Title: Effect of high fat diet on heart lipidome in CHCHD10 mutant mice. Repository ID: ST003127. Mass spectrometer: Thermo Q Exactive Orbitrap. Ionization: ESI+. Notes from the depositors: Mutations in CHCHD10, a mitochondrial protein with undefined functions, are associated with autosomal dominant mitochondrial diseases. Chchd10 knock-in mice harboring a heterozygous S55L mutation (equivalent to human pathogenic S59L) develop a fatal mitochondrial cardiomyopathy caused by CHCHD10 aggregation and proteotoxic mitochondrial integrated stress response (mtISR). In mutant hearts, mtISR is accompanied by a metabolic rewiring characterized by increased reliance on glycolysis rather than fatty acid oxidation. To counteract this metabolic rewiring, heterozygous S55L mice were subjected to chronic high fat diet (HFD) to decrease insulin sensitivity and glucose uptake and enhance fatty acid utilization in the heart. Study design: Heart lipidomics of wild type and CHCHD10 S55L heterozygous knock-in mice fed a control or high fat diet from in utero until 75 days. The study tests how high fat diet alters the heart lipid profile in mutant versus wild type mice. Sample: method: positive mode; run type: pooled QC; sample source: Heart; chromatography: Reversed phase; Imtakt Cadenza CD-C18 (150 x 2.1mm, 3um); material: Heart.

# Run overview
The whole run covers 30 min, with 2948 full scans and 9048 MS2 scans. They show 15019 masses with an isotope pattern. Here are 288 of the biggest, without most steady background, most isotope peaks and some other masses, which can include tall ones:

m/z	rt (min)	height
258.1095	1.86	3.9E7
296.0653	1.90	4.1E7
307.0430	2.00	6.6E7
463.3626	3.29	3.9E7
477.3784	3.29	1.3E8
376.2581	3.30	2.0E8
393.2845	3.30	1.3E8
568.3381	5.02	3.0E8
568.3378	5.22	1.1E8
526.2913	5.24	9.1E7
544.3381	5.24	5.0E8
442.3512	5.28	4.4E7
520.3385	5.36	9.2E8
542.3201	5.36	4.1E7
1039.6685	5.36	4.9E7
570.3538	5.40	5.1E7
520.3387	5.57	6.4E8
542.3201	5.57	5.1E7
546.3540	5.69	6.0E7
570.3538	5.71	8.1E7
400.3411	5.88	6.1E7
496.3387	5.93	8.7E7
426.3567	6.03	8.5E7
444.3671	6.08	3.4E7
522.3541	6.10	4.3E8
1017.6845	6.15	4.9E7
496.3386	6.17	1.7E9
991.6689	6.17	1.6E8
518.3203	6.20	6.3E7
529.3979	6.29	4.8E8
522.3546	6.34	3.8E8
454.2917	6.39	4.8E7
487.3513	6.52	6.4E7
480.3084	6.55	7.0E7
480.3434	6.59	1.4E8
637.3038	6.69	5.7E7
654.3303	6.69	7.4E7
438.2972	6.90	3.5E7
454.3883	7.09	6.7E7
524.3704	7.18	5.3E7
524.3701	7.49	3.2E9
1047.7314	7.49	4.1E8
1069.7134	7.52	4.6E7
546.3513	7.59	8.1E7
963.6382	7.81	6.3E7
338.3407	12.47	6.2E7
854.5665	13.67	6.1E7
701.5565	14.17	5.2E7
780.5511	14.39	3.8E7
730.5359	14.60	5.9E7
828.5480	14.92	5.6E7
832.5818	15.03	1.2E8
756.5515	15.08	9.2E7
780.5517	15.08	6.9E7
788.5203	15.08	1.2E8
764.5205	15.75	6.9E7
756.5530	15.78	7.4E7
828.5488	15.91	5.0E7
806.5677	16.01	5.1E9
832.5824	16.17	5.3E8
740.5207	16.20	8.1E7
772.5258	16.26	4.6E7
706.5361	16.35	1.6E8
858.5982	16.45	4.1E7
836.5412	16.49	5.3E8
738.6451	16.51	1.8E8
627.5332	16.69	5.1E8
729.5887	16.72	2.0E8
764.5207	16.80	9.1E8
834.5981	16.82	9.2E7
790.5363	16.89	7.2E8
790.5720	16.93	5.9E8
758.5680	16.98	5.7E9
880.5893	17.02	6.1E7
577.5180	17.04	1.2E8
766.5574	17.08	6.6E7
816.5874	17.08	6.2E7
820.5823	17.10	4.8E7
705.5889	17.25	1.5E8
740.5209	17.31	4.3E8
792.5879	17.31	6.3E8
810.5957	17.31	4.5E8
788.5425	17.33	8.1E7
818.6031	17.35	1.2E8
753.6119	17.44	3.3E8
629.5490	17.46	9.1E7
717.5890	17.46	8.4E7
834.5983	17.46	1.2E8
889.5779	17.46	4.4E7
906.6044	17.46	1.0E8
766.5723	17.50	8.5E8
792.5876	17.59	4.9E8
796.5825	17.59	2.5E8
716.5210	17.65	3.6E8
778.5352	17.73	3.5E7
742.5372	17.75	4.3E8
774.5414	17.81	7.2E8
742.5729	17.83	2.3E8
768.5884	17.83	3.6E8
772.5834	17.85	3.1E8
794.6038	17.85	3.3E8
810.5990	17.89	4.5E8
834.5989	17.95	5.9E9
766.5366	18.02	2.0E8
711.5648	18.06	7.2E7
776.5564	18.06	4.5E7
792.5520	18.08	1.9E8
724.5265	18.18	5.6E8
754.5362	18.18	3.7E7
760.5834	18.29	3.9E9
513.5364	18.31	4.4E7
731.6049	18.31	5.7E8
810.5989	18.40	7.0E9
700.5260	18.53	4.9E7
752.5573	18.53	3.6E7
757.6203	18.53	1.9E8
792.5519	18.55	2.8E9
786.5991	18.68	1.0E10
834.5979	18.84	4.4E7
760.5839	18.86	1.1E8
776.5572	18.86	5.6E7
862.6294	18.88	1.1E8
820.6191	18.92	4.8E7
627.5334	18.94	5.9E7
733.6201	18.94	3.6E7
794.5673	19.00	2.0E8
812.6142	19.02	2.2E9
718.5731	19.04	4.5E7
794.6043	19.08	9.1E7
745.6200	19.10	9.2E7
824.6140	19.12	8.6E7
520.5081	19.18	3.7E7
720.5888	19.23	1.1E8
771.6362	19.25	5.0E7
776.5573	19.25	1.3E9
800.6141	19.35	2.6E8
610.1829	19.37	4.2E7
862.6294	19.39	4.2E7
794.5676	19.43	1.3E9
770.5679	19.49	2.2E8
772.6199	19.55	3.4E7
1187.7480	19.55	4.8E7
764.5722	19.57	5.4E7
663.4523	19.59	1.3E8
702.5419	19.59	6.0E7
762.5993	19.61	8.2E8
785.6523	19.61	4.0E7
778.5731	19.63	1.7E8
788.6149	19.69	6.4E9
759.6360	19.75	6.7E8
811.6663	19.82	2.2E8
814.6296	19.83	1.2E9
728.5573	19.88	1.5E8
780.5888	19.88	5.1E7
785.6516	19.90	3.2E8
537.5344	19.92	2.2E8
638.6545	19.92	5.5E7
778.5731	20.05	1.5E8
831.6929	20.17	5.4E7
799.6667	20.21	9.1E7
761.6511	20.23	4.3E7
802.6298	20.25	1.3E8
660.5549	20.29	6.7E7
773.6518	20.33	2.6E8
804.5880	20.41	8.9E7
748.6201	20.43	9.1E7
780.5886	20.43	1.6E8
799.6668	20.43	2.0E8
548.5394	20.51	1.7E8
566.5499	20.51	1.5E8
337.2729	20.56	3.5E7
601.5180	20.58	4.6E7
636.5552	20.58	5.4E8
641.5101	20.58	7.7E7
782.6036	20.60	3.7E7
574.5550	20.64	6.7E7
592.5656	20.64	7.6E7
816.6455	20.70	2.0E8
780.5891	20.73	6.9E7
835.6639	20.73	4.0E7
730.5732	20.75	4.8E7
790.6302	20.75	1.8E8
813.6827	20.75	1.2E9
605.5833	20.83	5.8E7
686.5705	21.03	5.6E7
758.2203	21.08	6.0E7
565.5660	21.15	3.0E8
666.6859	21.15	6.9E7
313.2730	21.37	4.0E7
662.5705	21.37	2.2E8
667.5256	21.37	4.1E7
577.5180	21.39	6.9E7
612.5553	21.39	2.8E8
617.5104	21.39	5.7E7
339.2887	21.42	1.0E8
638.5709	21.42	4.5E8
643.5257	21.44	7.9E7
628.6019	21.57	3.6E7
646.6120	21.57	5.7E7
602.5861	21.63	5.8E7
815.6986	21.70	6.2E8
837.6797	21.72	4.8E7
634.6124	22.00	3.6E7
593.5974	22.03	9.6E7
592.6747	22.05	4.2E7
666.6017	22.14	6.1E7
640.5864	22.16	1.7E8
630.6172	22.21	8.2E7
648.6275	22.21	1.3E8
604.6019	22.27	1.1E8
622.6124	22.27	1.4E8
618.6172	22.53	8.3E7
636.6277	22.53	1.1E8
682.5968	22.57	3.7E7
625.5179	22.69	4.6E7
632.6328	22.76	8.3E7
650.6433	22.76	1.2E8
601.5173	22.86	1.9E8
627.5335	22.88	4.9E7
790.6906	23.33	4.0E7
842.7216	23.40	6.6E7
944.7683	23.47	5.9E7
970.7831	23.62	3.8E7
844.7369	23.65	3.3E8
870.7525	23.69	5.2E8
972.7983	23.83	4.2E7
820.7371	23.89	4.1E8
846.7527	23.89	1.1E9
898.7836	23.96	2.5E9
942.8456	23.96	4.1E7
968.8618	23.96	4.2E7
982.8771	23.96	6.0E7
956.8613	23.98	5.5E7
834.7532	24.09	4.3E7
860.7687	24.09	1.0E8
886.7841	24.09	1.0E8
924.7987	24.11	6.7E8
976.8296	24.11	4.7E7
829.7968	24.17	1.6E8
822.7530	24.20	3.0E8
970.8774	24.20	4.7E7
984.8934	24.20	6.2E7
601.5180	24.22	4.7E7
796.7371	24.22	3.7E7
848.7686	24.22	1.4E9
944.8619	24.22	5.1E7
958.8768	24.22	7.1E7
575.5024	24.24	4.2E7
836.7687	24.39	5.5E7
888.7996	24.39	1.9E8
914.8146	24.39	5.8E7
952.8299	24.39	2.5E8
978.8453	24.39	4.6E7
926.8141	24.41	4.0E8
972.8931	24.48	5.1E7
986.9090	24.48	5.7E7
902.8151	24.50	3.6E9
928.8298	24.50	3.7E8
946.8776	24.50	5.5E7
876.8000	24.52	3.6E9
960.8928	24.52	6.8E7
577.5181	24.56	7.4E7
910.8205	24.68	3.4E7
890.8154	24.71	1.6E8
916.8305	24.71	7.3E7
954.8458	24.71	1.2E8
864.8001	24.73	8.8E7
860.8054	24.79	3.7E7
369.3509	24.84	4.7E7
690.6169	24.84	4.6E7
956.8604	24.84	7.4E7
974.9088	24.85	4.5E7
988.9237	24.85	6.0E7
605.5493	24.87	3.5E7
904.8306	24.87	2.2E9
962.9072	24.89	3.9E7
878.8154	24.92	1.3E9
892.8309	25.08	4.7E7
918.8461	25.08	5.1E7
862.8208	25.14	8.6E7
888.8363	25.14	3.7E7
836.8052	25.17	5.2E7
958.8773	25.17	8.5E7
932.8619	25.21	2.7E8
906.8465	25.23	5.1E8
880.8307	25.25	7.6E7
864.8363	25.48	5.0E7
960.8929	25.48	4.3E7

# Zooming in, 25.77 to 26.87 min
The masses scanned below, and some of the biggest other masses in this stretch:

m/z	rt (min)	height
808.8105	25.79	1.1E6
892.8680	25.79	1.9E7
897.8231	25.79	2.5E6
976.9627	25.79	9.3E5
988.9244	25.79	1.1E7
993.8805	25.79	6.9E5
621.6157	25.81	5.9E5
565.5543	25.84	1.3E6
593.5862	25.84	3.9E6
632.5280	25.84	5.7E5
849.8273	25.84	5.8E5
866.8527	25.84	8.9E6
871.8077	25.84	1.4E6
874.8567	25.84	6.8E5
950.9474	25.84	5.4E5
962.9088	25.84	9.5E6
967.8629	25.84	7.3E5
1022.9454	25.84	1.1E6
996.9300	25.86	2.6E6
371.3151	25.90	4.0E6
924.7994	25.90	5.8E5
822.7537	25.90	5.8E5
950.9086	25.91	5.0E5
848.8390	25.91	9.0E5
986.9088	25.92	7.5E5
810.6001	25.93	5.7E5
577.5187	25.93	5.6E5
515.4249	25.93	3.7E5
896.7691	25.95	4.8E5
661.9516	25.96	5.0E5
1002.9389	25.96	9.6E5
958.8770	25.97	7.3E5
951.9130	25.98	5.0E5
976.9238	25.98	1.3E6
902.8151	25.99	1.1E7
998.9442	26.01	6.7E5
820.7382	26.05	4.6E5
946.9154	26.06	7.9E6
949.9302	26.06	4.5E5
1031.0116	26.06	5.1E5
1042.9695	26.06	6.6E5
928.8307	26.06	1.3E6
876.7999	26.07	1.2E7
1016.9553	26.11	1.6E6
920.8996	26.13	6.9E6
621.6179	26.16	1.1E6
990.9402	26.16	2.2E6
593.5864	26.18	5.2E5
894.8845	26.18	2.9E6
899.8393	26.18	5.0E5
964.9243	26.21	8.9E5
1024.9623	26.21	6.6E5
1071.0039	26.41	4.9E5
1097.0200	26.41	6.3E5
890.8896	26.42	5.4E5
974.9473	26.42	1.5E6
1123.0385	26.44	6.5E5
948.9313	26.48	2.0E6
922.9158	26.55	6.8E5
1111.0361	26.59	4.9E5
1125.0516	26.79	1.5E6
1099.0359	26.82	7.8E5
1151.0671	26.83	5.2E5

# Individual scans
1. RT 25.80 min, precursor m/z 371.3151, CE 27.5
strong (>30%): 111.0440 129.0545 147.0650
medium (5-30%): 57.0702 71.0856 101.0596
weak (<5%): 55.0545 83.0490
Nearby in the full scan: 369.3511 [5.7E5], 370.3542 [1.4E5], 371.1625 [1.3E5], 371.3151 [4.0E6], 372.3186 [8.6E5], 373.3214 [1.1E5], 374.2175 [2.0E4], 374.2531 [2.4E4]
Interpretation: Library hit: Di(2-ethylhexyl) adipate; C22H42O4; [M+H]+; CCCCC(CC)COC(=O)CCCCC(=O)OCC(CC)CCCC. Stereochemistry is not determined.

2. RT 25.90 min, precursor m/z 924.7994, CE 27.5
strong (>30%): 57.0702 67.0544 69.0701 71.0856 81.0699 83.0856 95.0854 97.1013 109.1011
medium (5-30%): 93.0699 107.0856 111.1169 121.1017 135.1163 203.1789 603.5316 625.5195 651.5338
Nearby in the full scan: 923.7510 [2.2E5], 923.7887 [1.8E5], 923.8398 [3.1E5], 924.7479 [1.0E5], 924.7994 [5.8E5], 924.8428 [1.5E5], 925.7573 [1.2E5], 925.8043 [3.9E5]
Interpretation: The ion is C59H106NO6+.

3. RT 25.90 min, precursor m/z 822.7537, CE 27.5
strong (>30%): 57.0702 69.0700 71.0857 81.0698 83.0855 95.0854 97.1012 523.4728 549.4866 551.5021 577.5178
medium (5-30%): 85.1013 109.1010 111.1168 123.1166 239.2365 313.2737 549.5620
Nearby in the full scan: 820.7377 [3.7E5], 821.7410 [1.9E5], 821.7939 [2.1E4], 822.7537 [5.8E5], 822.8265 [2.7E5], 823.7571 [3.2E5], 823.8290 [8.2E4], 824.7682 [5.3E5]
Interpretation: triacylglycerol; TG 48:1; C51H96O6; [M+NH4]+.

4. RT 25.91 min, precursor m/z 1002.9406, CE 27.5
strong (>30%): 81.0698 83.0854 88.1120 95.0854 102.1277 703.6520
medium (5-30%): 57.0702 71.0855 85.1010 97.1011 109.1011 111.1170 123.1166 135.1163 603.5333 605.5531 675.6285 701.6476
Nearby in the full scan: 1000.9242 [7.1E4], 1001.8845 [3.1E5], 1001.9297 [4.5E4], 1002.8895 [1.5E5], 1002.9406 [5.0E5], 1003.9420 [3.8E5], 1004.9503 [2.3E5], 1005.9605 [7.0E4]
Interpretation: The ion is C64H124NO6+. Likely class: Glycerolipids.

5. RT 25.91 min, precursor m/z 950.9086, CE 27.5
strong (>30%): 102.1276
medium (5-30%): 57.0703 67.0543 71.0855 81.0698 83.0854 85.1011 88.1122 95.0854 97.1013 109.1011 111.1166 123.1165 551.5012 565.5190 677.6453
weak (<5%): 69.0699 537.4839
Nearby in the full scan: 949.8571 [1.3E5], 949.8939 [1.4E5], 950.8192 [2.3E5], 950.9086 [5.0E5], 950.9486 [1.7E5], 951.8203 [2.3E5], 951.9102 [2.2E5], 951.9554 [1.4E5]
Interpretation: Assigned ions: 677.6453 C44H85O4+, 95.0854 C7H11+, 81.0698 C6H9+. The ion is C60H120NO6+.

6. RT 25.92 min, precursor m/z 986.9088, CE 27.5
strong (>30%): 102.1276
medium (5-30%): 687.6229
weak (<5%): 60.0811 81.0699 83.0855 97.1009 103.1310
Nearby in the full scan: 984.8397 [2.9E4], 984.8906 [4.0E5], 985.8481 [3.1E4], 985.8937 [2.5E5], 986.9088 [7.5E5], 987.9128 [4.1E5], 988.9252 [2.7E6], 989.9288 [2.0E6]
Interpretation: The ion is C63H120NO6+. Likely class: Glycerolipids.

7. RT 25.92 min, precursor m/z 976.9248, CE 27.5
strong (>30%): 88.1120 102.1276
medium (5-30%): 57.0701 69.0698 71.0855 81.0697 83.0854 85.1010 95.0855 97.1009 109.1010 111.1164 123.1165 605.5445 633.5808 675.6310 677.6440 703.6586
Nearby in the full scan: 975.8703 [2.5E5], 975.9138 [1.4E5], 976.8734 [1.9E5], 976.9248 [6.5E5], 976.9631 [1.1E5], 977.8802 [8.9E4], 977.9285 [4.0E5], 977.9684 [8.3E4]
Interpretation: The ion is C62H122NO6+. Likely class: Glycerolipids.

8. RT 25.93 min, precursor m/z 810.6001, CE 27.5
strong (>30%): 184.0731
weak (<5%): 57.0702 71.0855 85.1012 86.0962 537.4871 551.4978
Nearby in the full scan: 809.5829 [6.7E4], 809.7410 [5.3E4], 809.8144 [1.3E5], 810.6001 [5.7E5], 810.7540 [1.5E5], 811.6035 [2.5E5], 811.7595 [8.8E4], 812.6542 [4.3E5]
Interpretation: Likely formula C46H84NO8P ([M+H]+, ion C46H85NO8P+). Likely class: Glycerophospholipids.

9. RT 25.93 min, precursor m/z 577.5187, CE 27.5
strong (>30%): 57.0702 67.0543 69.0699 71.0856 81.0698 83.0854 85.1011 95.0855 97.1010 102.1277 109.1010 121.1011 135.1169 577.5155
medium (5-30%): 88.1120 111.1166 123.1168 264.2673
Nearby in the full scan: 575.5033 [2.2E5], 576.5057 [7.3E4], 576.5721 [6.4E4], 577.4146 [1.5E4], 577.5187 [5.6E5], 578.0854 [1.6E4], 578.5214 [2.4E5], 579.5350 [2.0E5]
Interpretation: Assigned product ions: 95.0855 C7H11+, 71.0856 C5H11+, 57.0702 C4H9+. Ion formula probably C37H69O4+.

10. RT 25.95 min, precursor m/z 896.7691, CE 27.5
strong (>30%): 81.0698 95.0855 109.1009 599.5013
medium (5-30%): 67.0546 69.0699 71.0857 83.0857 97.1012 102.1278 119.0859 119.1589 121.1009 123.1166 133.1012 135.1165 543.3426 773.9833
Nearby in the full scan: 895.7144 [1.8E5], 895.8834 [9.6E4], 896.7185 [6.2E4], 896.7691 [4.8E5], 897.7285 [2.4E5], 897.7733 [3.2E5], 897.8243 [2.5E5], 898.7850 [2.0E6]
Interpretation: The ion is C57H102NO6+. Likely class: Glycerolipids.

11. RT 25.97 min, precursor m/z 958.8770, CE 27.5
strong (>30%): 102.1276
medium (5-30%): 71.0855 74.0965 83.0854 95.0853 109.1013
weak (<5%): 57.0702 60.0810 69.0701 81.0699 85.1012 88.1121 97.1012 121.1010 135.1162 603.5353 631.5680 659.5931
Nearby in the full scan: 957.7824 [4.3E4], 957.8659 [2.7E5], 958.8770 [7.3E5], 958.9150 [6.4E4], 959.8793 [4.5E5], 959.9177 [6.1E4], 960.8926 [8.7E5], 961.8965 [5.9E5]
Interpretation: Fragments: 109.1013 C8H13+, 95.0853 C7H11+, 83.0854 C6H11+, 71.0855 C5H11+, 57.0702 C4H9+. The ion is C61H116NO6+. Likely class: Glycerolipids.

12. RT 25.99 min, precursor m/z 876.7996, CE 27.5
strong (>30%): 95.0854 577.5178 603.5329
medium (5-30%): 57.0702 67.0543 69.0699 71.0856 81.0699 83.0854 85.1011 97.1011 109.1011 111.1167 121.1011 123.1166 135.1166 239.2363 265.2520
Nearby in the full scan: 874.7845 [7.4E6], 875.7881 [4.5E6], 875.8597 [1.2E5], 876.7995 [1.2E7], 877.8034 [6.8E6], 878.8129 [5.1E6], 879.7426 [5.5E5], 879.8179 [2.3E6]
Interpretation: [M+NH4]+ of TG 52:2, C55H102O6 (rule-based lipid annotation).

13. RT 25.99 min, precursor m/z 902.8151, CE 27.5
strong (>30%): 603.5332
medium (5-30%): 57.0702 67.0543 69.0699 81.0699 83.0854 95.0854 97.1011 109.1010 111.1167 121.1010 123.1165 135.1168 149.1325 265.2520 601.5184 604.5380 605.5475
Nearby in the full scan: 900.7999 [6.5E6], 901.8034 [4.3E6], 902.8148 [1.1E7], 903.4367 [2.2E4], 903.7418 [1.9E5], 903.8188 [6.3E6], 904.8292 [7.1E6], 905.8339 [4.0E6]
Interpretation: Level 3: TG 54:3 | C57H104O6 | [M+NH4]+. Only the total of carbons and double bonds is known.

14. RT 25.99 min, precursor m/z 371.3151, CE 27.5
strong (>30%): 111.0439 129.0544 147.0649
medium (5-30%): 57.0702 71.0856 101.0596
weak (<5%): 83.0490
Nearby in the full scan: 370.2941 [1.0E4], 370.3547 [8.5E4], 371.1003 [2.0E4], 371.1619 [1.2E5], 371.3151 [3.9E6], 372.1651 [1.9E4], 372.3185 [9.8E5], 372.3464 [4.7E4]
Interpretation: [M+H]+ of Di(2-ethylhexyl) adipate (C22H42O4); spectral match. CCCCC(CC)COC(=O)CCCCC(=O)OCC(CC)CCCC. Class: Lipids and lipid-like molecules / Fatty Acyls.

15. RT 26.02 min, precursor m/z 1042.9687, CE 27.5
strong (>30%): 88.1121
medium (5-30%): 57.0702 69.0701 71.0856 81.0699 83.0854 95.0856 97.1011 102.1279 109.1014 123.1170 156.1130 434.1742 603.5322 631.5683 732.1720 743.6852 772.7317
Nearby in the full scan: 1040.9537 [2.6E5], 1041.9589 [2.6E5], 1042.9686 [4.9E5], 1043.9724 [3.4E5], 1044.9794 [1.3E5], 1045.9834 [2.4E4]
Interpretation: The ion is C67H128NO6+. Likely class: Glycerolipids. This scan alone may not settle the call.

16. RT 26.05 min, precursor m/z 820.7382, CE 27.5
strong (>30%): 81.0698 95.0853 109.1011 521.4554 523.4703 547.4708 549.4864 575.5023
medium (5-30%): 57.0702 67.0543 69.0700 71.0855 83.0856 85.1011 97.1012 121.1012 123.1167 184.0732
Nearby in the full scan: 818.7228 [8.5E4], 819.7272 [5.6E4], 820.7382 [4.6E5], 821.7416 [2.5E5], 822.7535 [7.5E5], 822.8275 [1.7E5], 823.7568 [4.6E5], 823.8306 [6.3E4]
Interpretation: Fragment formulas: 575.5023 C37H67O4+, 549.4864 C35H65O4+, 547.4708 C35H63O4+, 523.4703 C33H63O4+, 109.1011 C8H13+, 95.0853 C7H11+. The ion is C51H98NO6+. Likely class: Glycerolipids.

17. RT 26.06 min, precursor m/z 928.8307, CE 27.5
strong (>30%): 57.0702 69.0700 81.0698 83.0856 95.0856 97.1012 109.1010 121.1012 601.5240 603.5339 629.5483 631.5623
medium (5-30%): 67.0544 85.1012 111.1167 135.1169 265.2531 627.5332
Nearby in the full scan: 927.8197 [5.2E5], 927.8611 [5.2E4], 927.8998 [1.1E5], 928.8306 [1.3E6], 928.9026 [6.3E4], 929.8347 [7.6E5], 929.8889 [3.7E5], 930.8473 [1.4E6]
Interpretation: triacylglycerol; TG 56:4; C59H106O6; [M+NH4]+.

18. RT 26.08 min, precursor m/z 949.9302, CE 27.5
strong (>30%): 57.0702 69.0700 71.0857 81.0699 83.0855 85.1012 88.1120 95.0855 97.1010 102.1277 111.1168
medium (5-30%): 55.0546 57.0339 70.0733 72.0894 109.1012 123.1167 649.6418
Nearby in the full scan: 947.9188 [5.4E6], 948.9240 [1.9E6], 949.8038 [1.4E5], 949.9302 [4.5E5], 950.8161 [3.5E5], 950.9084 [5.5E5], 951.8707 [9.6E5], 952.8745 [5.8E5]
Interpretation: Low-mass fragments fit 97.1010 C7H13+, 88.1120 C5H14N+, 85.1012 C6H13+, 71.0857 C5H11+, 57.0702 C4H9+.

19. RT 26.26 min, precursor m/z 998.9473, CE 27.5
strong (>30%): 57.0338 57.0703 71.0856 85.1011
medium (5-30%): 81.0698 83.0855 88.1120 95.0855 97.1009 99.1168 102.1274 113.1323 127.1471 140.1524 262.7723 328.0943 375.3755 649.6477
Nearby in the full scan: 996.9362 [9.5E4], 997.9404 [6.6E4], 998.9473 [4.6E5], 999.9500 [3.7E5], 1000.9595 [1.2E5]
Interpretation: Low-mass fragments fit 85.1011 C6H13+, 83.0855 C6H11+, 71.0856 C5H11+, 57.0703 C4H9+, 57.0338 C3H5O+.

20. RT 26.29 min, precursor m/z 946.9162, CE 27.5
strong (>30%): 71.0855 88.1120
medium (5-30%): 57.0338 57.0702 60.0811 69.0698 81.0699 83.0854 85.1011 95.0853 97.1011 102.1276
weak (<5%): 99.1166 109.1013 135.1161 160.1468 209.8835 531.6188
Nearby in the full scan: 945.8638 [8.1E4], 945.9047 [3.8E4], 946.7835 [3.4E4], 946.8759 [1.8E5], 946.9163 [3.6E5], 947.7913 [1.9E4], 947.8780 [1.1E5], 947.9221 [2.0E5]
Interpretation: Ion formula probably C61H120NO5+. Another ion of the same compound would help confirm this.

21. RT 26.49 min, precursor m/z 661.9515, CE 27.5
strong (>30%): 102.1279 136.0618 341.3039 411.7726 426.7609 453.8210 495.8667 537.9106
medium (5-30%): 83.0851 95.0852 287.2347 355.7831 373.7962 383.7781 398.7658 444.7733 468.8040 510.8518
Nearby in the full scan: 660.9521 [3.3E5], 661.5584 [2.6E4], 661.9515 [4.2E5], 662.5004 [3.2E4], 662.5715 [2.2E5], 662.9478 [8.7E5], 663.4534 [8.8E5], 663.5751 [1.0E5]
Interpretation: Low-mass fragments fit 136.0618 C5H6N5+, 102.1279 C6H16N+, 95.0852 C7H11+, 83.0851 C6H11+.

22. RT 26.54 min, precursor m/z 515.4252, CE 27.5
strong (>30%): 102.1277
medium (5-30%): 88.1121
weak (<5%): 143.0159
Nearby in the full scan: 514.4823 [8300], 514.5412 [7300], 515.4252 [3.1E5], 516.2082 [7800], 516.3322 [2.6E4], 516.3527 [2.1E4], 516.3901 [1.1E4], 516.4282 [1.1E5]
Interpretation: Low-mass fragments fit 102.1277 C6H16N+, 88.1121 C5H14N+.

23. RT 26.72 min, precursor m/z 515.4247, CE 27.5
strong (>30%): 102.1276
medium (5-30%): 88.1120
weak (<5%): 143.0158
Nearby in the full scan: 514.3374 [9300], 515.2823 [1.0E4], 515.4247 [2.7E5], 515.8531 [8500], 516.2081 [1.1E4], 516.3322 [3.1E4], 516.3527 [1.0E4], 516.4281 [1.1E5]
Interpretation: Candidate ion formulas, none certain: C29H59N2O3S+ 0.20. Low-mass fragments fit 102.1276 C6H16N+, 88.1120 C5H14N+.

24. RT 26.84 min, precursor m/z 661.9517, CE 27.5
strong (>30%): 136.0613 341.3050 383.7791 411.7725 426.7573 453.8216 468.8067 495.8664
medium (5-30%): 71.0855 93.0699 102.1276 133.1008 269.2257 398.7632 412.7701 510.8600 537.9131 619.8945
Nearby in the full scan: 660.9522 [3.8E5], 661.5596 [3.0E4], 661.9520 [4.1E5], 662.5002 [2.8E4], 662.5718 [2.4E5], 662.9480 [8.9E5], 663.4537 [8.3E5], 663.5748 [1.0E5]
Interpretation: Low-mass fragments fit 136.0613 C5H6N5+, 133.1008 C10H13+, 102.1276 C6H16N+, 93.0699 C7H9+, 71.0855 C5H11+.

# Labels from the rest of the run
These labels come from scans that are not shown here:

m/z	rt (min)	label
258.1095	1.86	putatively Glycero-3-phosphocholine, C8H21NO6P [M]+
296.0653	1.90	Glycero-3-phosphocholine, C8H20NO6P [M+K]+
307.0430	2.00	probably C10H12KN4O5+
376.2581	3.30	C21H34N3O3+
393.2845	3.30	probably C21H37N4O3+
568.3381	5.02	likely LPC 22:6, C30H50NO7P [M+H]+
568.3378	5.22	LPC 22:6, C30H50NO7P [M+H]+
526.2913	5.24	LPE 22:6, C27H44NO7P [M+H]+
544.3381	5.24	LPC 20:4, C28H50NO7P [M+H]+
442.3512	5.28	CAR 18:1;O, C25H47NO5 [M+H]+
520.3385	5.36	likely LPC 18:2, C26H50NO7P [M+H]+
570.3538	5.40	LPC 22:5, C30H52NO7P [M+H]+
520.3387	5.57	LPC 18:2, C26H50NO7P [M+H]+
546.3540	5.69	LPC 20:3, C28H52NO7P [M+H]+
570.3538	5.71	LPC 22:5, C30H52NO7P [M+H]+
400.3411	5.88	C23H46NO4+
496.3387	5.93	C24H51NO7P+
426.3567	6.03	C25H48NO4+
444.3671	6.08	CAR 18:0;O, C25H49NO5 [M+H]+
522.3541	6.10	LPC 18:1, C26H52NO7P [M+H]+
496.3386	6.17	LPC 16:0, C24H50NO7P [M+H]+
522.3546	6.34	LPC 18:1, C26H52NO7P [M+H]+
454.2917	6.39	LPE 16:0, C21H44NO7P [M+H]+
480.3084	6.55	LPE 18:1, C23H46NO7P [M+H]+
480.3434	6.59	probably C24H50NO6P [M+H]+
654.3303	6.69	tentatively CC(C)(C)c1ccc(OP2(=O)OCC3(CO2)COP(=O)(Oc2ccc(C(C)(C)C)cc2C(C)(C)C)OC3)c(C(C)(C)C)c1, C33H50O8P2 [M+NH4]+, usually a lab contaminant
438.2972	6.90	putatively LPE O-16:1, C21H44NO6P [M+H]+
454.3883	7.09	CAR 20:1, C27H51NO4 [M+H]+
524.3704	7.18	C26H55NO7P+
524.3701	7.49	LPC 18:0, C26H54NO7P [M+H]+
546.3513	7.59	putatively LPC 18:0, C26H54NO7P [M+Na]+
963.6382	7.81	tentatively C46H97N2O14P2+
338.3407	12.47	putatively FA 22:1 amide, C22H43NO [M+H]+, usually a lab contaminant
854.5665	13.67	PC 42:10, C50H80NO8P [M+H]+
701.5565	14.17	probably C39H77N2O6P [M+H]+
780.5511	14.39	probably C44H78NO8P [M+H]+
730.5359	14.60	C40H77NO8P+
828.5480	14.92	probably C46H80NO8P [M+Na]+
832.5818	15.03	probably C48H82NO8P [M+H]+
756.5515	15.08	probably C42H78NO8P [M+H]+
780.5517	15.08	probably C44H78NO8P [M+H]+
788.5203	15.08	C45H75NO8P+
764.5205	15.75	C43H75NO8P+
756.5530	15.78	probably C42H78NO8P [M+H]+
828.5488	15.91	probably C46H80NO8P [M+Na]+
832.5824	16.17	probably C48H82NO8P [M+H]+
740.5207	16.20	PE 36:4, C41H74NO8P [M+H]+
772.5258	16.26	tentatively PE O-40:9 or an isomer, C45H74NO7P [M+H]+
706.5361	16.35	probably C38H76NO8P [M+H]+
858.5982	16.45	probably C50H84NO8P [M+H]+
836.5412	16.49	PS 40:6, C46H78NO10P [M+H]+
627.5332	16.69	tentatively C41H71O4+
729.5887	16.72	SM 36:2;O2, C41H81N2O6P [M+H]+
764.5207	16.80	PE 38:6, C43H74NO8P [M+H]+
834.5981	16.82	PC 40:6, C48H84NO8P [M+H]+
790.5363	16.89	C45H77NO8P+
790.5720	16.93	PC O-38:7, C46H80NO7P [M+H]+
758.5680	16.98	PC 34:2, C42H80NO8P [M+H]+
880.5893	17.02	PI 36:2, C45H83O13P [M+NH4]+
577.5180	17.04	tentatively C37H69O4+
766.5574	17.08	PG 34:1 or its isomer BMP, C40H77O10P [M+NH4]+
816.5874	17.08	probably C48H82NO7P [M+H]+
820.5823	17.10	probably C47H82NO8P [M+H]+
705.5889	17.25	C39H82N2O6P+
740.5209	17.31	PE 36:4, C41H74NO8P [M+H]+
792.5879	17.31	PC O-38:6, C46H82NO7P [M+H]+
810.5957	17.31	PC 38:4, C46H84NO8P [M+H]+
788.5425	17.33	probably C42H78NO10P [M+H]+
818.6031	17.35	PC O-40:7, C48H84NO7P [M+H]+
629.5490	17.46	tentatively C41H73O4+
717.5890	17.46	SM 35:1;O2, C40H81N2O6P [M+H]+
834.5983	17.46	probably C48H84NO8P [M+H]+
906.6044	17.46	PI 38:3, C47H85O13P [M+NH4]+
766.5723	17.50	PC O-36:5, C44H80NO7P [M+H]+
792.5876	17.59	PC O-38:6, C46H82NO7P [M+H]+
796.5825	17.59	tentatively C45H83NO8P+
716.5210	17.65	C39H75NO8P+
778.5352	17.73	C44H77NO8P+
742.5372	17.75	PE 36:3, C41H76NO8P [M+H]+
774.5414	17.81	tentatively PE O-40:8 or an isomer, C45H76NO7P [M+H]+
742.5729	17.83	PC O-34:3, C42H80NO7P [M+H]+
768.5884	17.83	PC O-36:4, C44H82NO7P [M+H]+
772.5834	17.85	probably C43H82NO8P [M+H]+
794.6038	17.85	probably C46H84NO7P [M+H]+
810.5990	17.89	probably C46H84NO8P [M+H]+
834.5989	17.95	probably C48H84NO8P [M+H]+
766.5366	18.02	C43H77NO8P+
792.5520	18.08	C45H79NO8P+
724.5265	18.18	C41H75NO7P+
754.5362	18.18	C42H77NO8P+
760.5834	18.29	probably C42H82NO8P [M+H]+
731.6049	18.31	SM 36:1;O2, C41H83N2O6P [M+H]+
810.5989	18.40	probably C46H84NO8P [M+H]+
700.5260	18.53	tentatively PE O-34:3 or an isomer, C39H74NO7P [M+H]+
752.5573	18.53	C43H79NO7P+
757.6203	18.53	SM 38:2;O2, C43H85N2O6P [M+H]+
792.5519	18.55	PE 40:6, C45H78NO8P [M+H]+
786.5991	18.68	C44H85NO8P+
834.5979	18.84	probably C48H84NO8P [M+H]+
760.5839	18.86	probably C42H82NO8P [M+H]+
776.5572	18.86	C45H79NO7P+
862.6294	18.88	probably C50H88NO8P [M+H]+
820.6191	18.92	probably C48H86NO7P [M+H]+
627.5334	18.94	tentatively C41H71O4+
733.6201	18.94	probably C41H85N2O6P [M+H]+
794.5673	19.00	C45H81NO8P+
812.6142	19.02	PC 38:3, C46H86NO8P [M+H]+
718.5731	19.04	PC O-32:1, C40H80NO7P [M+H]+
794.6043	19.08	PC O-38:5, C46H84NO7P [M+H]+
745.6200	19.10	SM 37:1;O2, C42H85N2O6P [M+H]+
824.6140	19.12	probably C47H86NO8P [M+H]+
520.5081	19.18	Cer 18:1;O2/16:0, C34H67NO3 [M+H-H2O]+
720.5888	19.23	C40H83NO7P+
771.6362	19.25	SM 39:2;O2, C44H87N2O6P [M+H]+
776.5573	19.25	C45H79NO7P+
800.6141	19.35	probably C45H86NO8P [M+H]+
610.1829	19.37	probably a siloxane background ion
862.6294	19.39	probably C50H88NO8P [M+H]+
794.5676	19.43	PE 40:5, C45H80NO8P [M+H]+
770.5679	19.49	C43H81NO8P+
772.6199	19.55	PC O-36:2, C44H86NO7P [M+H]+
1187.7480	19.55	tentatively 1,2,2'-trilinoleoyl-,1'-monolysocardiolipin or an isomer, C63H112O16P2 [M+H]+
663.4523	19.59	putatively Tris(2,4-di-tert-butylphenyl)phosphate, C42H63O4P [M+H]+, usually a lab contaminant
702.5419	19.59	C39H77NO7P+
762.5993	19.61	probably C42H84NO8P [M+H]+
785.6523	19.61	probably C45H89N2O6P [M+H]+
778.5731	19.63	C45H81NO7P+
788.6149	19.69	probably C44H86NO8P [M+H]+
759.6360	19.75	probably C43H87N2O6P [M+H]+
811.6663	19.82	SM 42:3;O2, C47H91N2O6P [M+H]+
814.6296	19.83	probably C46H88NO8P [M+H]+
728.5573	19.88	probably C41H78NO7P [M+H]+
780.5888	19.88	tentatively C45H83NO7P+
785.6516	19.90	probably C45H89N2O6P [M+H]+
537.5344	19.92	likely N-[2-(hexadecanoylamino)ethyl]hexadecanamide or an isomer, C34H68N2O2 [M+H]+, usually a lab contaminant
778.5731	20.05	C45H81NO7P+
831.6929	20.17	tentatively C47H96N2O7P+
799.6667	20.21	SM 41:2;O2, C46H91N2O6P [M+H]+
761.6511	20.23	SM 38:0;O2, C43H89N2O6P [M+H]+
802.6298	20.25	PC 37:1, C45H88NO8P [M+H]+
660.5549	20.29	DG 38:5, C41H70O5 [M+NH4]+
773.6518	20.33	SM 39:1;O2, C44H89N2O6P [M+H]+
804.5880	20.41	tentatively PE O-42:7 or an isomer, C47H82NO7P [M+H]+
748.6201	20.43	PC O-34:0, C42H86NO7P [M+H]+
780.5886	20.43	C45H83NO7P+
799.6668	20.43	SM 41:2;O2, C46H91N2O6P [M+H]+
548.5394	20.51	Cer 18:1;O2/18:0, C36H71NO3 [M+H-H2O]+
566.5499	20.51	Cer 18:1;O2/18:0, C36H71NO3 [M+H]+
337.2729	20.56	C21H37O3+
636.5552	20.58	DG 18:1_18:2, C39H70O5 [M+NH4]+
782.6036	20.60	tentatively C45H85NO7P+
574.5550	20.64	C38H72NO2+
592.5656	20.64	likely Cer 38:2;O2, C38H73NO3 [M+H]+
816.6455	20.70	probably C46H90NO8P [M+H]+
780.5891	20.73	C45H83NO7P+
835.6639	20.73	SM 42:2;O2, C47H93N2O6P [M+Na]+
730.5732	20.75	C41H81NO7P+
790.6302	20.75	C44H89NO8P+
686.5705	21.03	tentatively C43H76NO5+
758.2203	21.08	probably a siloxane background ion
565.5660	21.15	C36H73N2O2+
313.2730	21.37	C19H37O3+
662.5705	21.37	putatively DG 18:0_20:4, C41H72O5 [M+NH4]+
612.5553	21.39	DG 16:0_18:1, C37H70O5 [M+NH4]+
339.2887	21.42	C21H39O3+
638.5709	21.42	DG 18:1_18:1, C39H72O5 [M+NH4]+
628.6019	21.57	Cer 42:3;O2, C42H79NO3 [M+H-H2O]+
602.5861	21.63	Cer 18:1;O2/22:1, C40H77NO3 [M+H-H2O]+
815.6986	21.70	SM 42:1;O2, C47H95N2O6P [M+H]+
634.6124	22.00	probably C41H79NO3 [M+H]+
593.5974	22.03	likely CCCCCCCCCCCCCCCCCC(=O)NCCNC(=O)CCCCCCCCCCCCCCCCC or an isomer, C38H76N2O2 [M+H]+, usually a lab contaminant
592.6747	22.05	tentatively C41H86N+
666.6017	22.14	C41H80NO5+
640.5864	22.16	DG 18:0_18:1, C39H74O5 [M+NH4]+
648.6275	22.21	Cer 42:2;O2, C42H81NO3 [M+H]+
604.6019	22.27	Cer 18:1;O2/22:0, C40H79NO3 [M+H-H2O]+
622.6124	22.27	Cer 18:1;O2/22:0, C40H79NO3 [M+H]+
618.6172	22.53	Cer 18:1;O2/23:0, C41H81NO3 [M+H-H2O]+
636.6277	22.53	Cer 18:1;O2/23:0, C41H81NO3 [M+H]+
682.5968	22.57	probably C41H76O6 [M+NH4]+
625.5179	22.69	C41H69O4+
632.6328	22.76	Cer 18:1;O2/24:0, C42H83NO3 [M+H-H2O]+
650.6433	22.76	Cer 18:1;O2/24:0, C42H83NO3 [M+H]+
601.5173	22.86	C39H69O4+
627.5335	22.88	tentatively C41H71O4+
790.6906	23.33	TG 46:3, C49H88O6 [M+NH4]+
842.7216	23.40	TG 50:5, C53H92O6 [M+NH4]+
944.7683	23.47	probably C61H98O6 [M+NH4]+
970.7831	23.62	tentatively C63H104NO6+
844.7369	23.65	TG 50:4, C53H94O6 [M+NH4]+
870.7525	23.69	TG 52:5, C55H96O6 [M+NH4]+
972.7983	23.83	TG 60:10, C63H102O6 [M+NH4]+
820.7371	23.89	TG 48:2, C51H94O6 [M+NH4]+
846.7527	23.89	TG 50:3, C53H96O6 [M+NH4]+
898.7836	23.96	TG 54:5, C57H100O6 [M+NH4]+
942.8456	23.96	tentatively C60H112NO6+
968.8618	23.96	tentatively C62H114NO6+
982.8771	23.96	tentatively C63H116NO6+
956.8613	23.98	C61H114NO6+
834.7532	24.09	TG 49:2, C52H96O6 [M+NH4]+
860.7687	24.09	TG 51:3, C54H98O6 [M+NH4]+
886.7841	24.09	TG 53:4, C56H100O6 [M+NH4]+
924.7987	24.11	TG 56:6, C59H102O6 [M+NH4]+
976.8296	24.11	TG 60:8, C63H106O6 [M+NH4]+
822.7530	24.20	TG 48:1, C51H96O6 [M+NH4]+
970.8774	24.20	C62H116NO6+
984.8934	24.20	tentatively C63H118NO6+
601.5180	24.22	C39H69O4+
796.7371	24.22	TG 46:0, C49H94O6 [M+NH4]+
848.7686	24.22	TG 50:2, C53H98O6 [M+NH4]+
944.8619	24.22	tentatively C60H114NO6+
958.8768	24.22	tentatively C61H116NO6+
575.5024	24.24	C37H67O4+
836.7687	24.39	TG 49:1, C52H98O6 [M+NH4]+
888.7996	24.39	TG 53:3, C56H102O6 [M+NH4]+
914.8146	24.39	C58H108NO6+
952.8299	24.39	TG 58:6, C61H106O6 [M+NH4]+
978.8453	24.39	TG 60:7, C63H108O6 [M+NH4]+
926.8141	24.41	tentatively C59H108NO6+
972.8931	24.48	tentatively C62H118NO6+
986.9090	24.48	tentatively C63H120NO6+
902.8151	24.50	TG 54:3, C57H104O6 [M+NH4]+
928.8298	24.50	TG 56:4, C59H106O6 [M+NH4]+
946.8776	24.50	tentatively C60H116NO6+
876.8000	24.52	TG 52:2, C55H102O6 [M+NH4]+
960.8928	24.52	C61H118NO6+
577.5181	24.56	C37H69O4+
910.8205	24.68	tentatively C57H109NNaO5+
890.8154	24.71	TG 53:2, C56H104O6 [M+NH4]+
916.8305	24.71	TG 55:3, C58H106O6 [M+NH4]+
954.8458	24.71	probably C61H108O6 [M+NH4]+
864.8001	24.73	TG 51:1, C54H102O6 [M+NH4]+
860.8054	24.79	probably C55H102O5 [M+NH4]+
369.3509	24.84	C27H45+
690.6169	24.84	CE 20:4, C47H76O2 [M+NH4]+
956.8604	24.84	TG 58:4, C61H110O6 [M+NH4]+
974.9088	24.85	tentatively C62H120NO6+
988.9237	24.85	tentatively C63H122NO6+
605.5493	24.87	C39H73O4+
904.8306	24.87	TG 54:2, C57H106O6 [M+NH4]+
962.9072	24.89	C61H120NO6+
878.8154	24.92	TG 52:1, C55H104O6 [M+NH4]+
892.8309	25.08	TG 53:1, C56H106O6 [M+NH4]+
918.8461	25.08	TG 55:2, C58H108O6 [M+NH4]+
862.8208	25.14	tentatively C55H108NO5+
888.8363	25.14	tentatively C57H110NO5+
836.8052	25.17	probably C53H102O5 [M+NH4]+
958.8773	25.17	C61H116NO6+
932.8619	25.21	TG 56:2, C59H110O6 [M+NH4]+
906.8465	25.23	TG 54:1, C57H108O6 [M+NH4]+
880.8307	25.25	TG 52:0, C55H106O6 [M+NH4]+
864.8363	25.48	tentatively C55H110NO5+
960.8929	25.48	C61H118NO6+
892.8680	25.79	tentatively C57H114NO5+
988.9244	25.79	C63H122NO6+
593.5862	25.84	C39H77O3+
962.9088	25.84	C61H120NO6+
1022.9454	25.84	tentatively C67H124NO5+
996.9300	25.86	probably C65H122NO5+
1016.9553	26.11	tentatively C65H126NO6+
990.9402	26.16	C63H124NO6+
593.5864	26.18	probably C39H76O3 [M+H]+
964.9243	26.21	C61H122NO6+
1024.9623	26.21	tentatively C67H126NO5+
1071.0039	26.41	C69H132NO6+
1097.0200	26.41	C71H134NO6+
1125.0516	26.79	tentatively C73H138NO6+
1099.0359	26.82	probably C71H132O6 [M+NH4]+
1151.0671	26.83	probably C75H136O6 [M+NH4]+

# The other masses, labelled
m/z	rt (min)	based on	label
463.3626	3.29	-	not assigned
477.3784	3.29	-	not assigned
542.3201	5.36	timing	probably [M+Na]+ of the molecule that gives 520.3385 (likely LPC 18:2)
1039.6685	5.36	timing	probably [2M+H]+ of the molecule that gives 520.3385 (likely LPC 18:2)
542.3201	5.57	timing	probably [M+Na]+ of the molecule that gives 520.3387 (LPC 18:2)
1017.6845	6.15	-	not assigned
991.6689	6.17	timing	probably [2M+H]+ of the molecule that gives 496.3386 (LPC 16:0)
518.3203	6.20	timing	probably [M+Na]+ of the molecule that gives 496.3386 (LPC 16:0)
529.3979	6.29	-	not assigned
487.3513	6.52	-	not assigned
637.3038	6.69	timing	probably [M+H]+ of the molecule that gives 654.3303 (C33H50O8P2), usually a lab contaminant
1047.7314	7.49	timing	probably [2M+H]+ of the molecule that gives 524.3701 (LPC 18:0)
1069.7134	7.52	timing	probably [2M+Na]+ of the molecule that gives 524.3701 (LPC 18:0)
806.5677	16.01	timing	probably [M+H]+ of the molecule that gives 828.5488 (C46H80NO8P)
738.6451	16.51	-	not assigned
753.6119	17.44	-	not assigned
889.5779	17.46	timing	probably [M+H]+ of the molecule that gives 906.6044 (PI 38:3)
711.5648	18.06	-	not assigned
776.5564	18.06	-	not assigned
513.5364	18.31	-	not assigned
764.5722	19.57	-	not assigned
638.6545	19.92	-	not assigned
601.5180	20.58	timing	probably [M+H-H2O]+ of the molecule that gives 636.5552 (DG 18:1_18:2)
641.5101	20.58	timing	probably [M+Na]+ of the molecule that gives 636.5552 (DG 18:1_18:2)
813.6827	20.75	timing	probably [M+H]+ of the molecule that gives 835.6639 (SM 42:2;O2)
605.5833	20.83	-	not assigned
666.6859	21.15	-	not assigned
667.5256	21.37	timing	probably [M+Na]+ of the molecule that gives 662.5705 (putatively DG 18:0_20:4)
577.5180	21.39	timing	probably [M+H-H2O]+ of the molecule that gives 612.5553 (DG 16:0_18:1)
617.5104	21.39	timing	probably [M+Na]+ of the molecule that gives 612.5553 (DG 16:0_18:1)
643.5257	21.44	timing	probably [M+Na]+ of the molecule that gives 638.5709 (DG 18:1_18:1)
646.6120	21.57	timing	probably [M+H]+ of the molecule that gives 628.6019 (Cer 42:3;O2)
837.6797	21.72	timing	probably [M+Na]+ of the molecule that gives 815.6986 (SM 42:1;O2)
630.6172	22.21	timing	probably [M+H-H2O]+ of the molecule that gives 648.6275 (Cer 42:2;O2)
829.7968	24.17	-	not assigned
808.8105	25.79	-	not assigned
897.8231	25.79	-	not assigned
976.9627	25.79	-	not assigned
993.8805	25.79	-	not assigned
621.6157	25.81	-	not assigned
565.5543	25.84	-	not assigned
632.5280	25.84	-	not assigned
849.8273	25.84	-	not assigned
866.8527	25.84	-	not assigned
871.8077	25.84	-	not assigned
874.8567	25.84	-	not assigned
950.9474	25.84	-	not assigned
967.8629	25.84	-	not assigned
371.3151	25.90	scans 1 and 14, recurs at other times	putatively Di(2-ethylhexyl) adipate, C22H42O4 [M+H]+, usually a lab contaminant (perhaps background, or a peak's tail)
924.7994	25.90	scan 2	C59H106NO6+
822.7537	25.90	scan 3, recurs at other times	TG 48:1, C51H96O6 [M+NH4]+ (perhaps background, or a peak's tail)
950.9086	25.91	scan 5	C60H120NO6+
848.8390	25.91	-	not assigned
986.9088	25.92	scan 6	C63H120NO6+
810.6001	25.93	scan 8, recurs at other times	probably C46H84NO8P [M+H]+ (perhaps background, or a peak's tail)
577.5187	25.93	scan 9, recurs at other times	tentatively C37H69O4+ (perhaps background, or a peak's tail)
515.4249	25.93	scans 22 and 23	not assigned
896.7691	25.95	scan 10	C57H102NO6+
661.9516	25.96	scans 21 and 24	not assigned
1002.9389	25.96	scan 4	C64H124NO6+
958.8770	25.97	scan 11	C61H116NO6+
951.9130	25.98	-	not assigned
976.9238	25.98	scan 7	C62H122NO6+
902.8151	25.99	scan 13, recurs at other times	TG 54:3, C57H104O6 [M+NH4]+ (perhaps background, or a peak's tail)
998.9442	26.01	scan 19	not assigned
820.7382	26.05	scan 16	C51H98NO6+
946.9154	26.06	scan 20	tentatively C61H120NO5+
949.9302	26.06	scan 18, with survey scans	probably an isotope peak of 946.9154
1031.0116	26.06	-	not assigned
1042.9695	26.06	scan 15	probably C67H128NO6+
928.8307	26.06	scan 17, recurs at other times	TG 56:4, C59H106O6 [M+NH4]+ (perhaps background, or a peak's tail)
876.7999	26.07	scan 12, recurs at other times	TG 52:2, C55H102O6 [M+NH4]+ (perhaps background, or a peak's tail)
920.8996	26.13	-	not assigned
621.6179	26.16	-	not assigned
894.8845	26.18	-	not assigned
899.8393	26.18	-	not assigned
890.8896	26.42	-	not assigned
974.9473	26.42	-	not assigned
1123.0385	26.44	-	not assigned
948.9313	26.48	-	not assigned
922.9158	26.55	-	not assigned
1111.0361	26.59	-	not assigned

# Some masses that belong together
- At 5.36 min, 3 masses probably come from one molecule, likely LPC 18:2 (C26H50NO7P): 520.3385 [M+H]+, 542.3201 [M+Na]+ and 1039.6685 [2M+H]+.
- At 5.57 min, 2 masses probably come from one molecule, LPC 18:2 (C26H50NO7P): 520.3387 [M+H]+ and 542.3201 [M+Na]+.
- At 6.17 min, 3 masses probably come from one molecule, LPC 16:0 (C24H50NO7P): 496.3386 [M+H]+, 518.3203 [M+Na]+ and 991.6689 [2M+H]+.
- At 6.69 min, 2 masses probably come from one molecule, tentatively CC(C)(C)c1ccc(OP2(=O)OCC3(CO2)COP(=O)(Oc2ccc(C(C)(C)C)cc2C(C)(C)C)OC3)c(C(C)(C)C)c1 (C33H50O8P2), usually a lab contaminant: 654.3303 [M+NH4]+ and 637.3038 [M+H]+.
- At 7.49 min, 3 masses probably come from one molecule, LPC 18:0 (C26H54NO7P): 524.3701 [M+H]+, 1047.7314 [2M+H]+ and 1069.7134 [2M+Na]+.
- At 15.91 min, 2 masses probably come from one molecule, C46H80NO8P: 828.5488 [M+Na]+ and 806.5677 [M+H]+.
- At 17.46 min, 2 masses probably come from one molecule, PI 38:3 (C47H85O13P): 906.6044 [M+NH4]+ and 889.5779 [M+H]+.
- At 20.58 min, 3 masses probably come from one molecule, DG 18:1_18:2 (C39H70O5): 636.5552 [M+NH4]+, 641.5101 [M+Na]+ and 601.5180 [M+H-H2O]+.
- At 20.73 min, 2 masses probably come from one molecule, SM 42:2;O2 (C47H93N2O6P): 835.6639 [M+Na]+ and 813.6827 [M+H]+.
- At 21.37 min, 2 masses probably come from one molecule, putatively DG 18:0_20:4 (C41H72O5): 662.5705 [M+NH4]+ and 667.5256 [M+Na]+.
- At 21.39 min, 3 masses probably come from one molecule, DG 16:0_18:1 (C37H70O5): 612.5553 [M+NH4]+, 617.5104 [M+Na]+ and 577.5180 [M+H-H2O]+.
- At 21.42 min, 2 masses probably come from one molecule, DG 18:1_18:1 (C39H72O5): 638.5709 [M+NH4]+ and 643.5257 [M+Na]+.
- At 21.57 min, 2 masses probably come from one molecule, Cer 42:3;O2 (C42H79NO3): 628.6019 [M+H-H2O]+ and 646.6120 [M+H]+.
- At 21.70 min, 2 masses probably come from one molecule, SM 42:1;O2 (C47H95N2O6P): 815.6986 [M+H]+ and 837.6797 [M+Na]+.
- At 22.21 min, 2 masses probably come from one molecule, Cer 42:2;O2 (C42H81NO3): 648.6275 [M+H]+ and 630.6172 [M+H-H2O]+.